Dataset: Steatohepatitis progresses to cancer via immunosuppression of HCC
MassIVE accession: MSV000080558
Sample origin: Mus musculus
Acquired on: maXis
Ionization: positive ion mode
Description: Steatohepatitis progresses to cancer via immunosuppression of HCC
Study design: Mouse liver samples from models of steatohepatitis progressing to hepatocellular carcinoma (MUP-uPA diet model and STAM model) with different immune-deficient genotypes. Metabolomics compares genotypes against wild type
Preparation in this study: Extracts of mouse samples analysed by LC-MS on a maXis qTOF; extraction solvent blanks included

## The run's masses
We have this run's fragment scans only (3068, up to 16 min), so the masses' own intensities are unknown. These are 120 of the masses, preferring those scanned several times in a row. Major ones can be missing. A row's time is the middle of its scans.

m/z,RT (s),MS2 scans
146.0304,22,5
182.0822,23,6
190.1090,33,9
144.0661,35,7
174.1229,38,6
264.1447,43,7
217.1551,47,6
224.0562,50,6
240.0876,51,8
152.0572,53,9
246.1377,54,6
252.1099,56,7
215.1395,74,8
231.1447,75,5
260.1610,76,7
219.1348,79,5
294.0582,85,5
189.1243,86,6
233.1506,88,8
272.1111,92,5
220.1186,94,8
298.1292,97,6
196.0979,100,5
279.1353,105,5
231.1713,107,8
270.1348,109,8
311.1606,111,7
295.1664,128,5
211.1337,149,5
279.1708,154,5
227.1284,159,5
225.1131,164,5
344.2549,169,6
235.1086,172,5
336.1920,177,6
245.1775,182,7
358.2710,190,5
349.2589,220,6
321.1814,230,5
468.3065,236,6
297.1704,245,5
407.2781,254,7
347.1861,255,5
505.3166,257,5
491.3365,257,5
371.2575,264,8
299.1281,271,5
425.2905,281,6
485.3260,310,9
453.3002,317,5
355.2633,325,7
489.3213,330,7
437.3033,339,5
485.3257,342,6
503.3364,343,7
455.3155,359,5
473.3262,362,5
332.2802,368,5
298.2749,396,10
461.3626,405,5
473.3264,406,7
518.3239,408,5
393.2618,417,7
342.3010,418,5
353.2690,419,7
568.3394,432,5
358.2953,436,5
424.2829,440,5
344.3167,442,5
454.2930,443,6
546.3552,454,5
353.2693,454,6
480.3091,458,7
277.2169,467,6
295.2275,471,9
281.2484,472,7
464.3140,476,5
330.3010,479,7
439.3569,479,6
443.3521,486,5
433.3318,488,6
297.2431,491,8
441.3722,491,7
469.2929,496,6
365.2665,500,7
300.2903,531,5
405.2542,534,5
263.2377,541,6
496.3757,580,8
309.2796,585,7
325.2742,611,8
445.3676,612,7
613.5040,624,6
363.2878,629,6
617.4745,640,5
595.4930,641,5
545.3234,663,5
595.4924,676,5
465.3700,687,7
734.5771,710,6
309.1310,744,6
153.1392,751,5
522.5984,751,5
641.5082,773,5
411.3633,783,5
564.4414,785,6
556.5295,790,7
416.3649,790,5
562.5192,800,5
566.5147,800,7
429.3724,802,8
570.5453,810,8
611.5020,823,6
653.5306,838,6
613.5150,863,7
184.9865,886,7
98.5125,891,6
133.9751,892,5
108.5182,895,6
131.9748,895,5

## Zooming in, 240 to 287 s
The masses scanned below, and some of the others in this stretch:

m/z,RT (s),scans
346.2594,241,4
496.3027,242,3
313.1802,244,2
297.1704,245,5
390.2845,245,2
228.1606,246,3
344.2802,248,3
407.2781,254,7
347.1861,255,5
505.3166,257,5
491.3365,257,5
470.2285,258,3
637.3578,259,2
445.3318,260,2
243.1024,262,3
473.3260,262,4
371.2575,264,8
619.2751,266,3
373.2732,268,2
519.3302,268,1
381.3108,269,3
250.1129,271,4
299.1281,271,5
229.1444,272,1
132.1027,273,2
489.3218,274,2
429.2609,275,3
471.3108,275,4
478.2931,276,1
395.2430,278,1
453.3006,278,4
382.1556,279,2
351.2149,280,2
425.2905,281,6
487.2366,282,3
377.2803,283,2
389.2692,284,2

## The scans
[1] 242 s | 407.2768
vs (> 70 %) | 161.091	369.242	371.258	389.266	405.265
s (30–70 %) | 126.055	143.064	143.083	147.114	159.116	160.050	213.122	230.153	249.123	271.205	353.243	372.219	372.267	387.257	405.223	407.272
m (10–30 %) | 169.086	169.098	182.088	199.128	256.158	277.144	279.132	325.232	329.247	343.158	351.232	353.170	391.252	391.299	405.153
Composition C24H39O5+; not identified further. This scan alone may not settle the call.

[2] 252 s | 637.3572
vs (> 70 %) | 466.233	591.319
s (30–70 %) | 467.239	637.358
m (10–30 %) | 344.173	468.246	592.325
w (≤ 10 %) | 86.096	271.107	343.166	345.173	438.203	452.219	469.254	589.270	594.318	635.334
Best ion formula, uncertain: C35H49N4O7+.
Peaks: 86.096 C5H12N+ | 271.107 C15H15N2O3+ | 343.166 C19H23N2O4+ | 344.173 C16H26NO7+ | 438.203 C24H28N3O5+ (C11H21NO2 lost) | 452.219 C25H30N3O5+ (C10H19NO2 lost) | 466.233 C26H32N3O5+ (C9H17NO2 lost) | 591.319 C33H43N4O6+ (C2H6O lost) | 594.318 C33H44N3O7+ (C2H5N lost) | 637.358 C35H49N4O7+ (precursor)

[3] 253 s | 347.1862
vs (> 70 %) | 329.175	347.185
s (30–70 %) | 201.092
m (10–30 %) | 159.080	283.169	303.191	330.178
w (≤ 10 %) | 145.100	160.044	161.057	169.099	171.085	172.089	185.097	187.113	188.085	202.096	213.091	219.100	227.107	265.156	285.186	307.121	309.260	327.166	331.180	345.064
C20H27O5+; most likely C20H26O5 as [M+H]+. No structure assigned. Class: Prenol lipids.
Structure candidates for C20H26O5 [M+H]+, most likely first: CC(O)(CO)c1ccc2c(c1)C(=O)CC1C(C)(C(=O)O)CCCC21C: 44% | something else: 56%
Peaks: 159.080 C11H11O+ (C9H16O4 lost) | 185.097 C13H13O+ (C7H14O4 lost) | 187.113 C13H15O+ (C7H12O4 lost) | 201.092 C13H13O2+ (C7H14O3 lost) | 213.091 C14H13O2+ (C6H14O3 lost) | 227.107 C15H15O2+ (C5H12O3 lost) | 283.169 C19H23O2+ (CH2O2 + H2O lost) | 285.186 C19H25O2+ (CH2O3 lost) | 329.175 C20H25O4+ (H2O lost)

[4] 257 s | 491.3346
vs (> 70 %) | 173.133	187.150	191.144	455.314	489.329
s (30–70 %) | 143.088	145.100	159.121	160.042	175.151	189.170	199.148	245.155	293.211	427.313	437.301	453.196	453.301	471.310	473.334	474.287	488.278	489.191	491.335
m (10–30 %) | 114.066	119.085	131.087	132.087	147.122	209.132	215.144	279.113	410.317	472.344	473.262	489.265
Best ion formula, uncertain: C29H47O6+.

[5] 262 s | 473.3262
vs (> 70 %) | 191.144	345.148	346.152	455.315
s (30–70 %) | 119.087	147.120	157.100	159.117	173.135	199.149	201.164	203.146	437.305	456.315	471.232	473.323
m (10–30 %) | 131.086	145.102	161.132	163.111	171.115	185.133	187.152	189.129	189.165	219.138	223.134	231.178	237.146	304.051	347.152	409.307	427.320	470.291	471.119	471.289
Composition C29H45O5+; not identified further.
Peaks: 119.087 C9H11+ | 131.086 C10H11+ | 145.102 C11H13+ | 157.100 C12H13+ | 159.117 C12H15+ | 161.132 C12H17+ | 163.111 C11H15O+ | 185.133 C14H17+ | 189.129 C13H17O+ | 189.165 C14H21+ | 191.144 C13H19O+ | 199.149 C15H19+ | 201.164 C15H21+ | 219.138 C14H19O2+ | 223.134 C13H19O3+ | 427.320 C28H43O3+ (CH2O2 lost) | 437.305 C29H41O3+ (2 H2O lost) | 455.315 C29H43O4+ (H2O lost) | 473.323 C29H45O5+ (precursor)

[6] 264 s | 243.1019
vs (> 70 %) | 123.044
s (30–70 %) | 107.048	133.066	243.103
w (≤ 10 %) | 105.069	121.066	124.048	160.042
[M+H]+ of C15H14O3. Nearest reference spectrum Equol, Oc1ccc(C2COc3cc(O)ccc3C2)cc1; the fit is partial, so an isomer is as likely.
Peaks: 105.069 C8H9+ (C7H6O3 lost) | 107.048 C7H7O+ (C8H8O2 lost) | 121.066 C8H9O+ (C7H6O2 lost) | 123.044 C7H7O2+ (C8H8O lost) | 133.066 C9H9O+ (C6H6O2 lost) | 243.103 C15H15O3+ (precursor)

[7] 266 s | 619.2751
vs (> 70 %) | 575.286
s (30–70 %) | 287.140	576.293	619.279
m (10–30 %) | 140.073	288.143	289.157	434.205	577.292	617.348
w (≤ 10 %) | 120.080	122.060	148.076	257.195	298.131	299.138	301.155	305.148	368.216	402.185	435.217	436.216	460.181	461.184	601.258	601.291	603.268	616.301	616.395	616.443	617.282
C33H39N4O8+; most likely C33H38N4O8 as [M+H]+. No structure assigned. Class: Tetrapyrroles and derivatives.
Structure candidates for C33H38N4O8 [M+H]+, most likely first: C=CC1=C(C)C(Cc2[nH]c(C3c4[nH]c(CC5NC(=O)C(C)=C5CCO)c(C)c4C(=O)C3C(=O)O)c(CCC(=O)O)c2C)NC1=O (in silico): 16% | something else: 84%
Peaks: 120.080 C8H10N+ | 122.060 C7H8NO+ | 148.076 C9H10NO+ | 287.140 C16H19N2O3+ | 298.131 C14H20NO6+ | 301.155 C17H21N2O3+ | 402.185 C24H24N3O3+ | 575.286 C32H39N4O6+ (CO2 lost) | 619.279 C33H39N4O8+ (precursor)

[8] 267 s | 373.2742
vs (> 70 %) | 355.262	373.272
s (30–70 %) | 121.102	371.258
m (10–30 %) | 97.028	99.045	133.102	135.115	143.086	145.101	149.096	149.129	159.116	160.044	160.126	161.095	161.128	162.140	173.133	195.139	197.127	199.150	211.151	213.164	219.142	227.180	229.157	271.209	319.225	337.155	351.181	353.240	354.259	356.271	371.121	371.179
Composition C24H37O3+; not identified further. Class: Steroids and steroid derivatives.
Peaks: 97.028 C5H5O2+ | 99.045 C5H7O2+ | 121.102 C9H13+ | 133.102 C10H13+ | 143.086 C11H11+ | 145.101 C11H13+ | 149.096 C10H13O+ | 159.116 C12H15+ | 173.133 C13H17+ | 195.139 C12H19O2+ (C12H18O lost) | 199.150 C15H19+ (C9H18O3 lost) | 213.164 C16H21+ (C8H16O3 lost) | 227.180 C17H23+ (C7H14O3 lost) | 271.209 C19H27O+ (C5H10O2 lost) | 355.262 C24H35O2+ (H2O lost) | 373.272 C24H37O3+ (precursor)

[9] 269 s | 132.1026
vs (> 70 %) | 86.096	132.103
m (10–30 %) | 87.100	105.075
C6H14NO2+; most likely C6H13NO2 as [M+H]+. No structure assigned. Class: Carboxylic acids and derivatives.
Peaks: 86.096 C5H12N+ (CH2O2 lost) | 132.103 C6H14NO2+ (precursor)

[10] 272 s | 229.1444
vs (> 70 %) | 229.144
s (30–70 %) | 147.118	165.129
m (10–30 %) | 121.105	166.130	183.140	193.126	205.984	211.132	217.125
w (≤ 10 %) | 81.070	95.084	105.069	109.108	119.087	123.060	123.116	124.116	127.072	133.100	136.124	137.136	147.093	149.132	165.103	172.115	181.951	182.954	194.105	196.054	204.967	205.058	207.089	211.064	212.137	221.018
Best ion formula, uncertain: C12H21O4+.

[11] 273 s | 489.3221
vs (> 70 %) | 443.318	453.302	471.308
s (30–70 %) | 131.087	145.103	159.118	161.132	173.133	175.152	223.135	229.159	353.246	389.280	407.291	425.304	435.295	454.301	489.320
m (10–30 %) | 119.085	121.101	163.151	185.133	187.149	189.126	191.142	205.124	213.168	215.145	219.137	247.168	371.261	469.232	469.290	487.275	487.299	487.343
Composition C29H45O6+; not identified further.
Structure candidates for C29H44O6 [M+H]+, most likely first: CC1(C)CCC2(C(=O)O)CCC3=C(CCC4C3(C)CCC3C4(C)CC(O)C(O)C3(C)C(=O)O)C2C1: 12% | something else: 88%
Peaks: 119.085 C9H11+ | 121.101 C9H13+ | 145.103 C11H13+ | 159.118 C12H15+ | 161.132 C12H17+ | 173.133 C13H17+ | 185.133 C14H17+ | 187.149 C14H19+ | 191.142 C13H19O+ | 205.124 C13H17O2+ | 215.145 C15H19O+ | 219.137 C14H19O2+ | 229.159 C16H21O+ | 247.168 C16H23O2+ | 353.246 C24H33O2+ (C5H12O4 lost) | 371.261 C24H35O3+ (C5H10O3 lost) | 425.304 C28H41O3+ (CH2O2 + H2O lost) | 443.318 C28H43O4+ (CH2O2 lost) | 453.302 C29H41O4+ (2 H2O lost) | 471.308 C29H43O5+ (H2O lost) | 489.320 C29H45O6+ (precursor)

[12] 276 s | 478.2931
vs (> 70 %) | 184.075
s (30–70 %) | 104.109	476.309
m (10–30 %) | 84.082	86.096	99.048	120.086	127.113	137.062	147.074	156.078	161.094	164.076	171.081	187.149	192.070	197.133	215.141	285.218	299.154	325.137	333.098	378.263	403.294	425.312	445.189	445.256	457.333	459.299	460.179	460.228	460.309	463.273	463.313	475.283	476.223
Best ion formula, uncertain: C23H45NO7P+. This scan alone may not settle the call.

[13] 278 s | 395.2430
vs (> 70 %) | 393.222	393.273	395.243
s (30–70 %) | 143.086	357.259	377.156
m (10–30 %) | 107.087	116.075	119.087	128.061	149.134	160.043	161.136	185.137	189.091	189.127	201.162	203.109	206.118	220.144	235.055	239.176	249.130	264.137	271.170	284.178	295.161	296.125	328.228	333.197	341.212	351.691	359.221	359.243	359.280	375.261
Mass differences fit 2 H2O to 359.221, 3 H2O to 341.212. Fragments with one fitting formula: 149.134 C11H17+, 143.086 C11H11+, 107.087 C8H11+.

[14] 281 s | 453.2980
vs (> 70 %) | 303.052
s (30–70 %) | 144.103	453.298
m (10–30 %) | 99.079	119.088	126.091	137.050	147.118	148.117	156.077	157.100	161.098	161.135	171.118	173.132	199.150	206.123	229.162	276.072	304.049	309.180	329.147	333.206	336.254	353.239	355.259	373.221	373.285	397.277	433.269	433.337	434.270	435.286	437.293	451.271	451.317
Best ion formula, uncertain: C29H41O4+. This ion alone may not settle the call. Much of the strong signal is not assigned to this ion.

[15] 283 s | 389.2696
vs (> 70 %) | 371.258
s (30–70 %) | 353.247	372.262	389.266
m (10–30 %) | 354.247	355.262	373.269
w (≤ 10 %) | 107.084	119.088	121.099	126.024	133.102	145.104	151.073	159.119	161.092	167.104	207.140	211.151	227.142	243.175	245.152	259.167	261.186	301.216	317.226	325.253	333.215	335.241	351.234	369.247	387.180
Composition C24H37O4+; not identified further.
Structure candidates, most likely first: 3beta-Hydroxy-11-oxo-5beta-chol-8-en-24-oic Acid, CC(CCC(=O)O)C1CCC2C3=C(C(=O)CC21C)C1(C)CCC(O)CC1CC3 as [M+H]+: 4% | 3,12-Diketocholanic acid, CC(CCC(=O)O)C1CCC2C3CCC4CC(=O)CCC4(C)C3CC(=O)C12C as [M+H]+: 4% | 3beta,7alpha,12alpha-Trihydroxychol-5-en-24-oic Acid, CC(CCC(=O)O)C1CCC2C3C(O)C=C4CC(O)CCC4(C)C3CC(O)C12C as [M+H-H2O]+: 3% | something else: 89%
Peaks: 133.102 C10H13+ | 207.140 C13H19O2+ (C11H18O2 lost) | 227.142 C16H19O+ (C8H18O3 lost) | 243.175 C17H23O+ (C7H14O3 lost) | 245.152 C16H21O2+ (C8H16O2 lost) | 261.186 C17H25O2+ (C7H12O2 lost) | 301.216 C20H29O2+ (C4H8O2 lost) | 317.226 C24H29+ | 325.253 C23H33O+ (CH2O2 + H2O lost) | 353.247 C24H33O2+ (2 H2O lost) | 371.258 C24H35O3+ (H2O lost) | 389.266 C24H37O4+ (precursor)

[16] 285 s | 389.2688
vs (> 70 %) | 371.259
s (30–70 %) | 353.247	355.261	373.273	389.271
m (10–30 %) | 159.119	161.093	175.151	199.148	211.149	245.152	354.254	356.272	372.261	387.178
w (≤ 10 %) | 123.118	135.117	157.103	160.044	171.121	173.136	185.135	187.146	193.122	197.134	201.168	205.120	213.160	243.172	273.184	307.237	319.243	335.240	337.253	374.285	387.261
Composition C24H37O4+; not identified further. Class: Steroids and steroid derivatives.
Peaks: 123.118 C9H15+ | 135.117 C10H15+ | 193.122 C12H17O2+ (C12H20O2 lost) | 197.134 C15H17+ (C9H20O4 lost) | 199.148 C15H19+ (C9H18O4 lost) | 211.149 C16H19+ (C8H18O4 lost) | 245.152 C16H21O2+ (C8H16O2 lost) | 273.184 C18H25O2+ (C6H12O2 lost) | 335.240 C24H31O+ (3 H2O lost) | 353.247 C24H33O2+ (2 H2O lost) | 371.259 C24H35O3+ (H2O lost) | 389.271 C24H37O4+ (precursor)

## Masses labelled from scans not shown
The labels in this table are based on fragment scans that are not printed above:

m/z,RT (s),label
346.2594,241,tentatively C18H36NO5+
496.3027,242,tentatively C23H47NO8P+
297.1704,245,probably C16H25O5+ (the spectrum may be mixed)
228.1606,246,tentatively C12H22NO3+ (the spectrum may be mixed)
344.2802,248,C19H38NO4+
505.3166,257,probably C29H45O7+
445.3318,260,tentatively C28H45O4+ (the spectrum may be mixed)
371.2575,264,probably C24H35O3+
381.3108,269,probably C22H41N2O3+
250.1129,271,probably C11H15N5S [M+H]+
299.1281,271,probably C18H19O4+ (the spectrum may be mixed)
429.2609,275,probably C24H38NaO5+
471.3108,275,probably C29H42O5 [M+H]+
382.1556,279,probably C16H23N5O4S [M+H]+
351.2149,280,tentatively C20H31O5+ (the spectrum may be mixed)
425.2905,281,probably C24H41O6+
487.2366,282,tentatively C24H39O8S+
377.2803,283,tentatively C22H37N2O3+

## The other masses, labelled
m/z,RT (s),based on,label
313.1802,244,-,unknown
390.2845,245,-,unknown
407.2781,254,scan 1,probably C24H39O5+
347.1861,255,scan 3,probably C20H26O5 [M+H]+
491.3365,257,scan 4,tentatively C29H47O6+
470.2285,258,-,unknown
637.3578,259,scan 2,tentatively C35H49N4O7+
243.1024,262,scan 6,"tentatively Equol or an isomer, C15H14O3 [M+H]+"
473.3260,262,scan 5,C29H45O5+
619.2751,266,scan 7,probably C33H38N4O8 [M+H]+
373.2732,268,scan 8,C24H37O3+
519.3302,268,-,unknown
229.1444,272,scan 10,tentatively C12H21O4+
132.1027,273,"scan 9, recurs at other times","probably C6H13NO2 [M+H]+ (perhaps background, or a peak's tail)"
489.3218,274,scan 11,C29H45O6+
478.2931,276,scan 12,tentatively C23H45NO7P+
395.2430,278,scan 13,unknown
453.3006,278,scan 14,tentatively C29H41O4+ (the spectrum may be mixed)
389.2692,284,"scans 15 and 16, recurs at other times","C24H37O4+ (perhaps background, or a peak's tail)"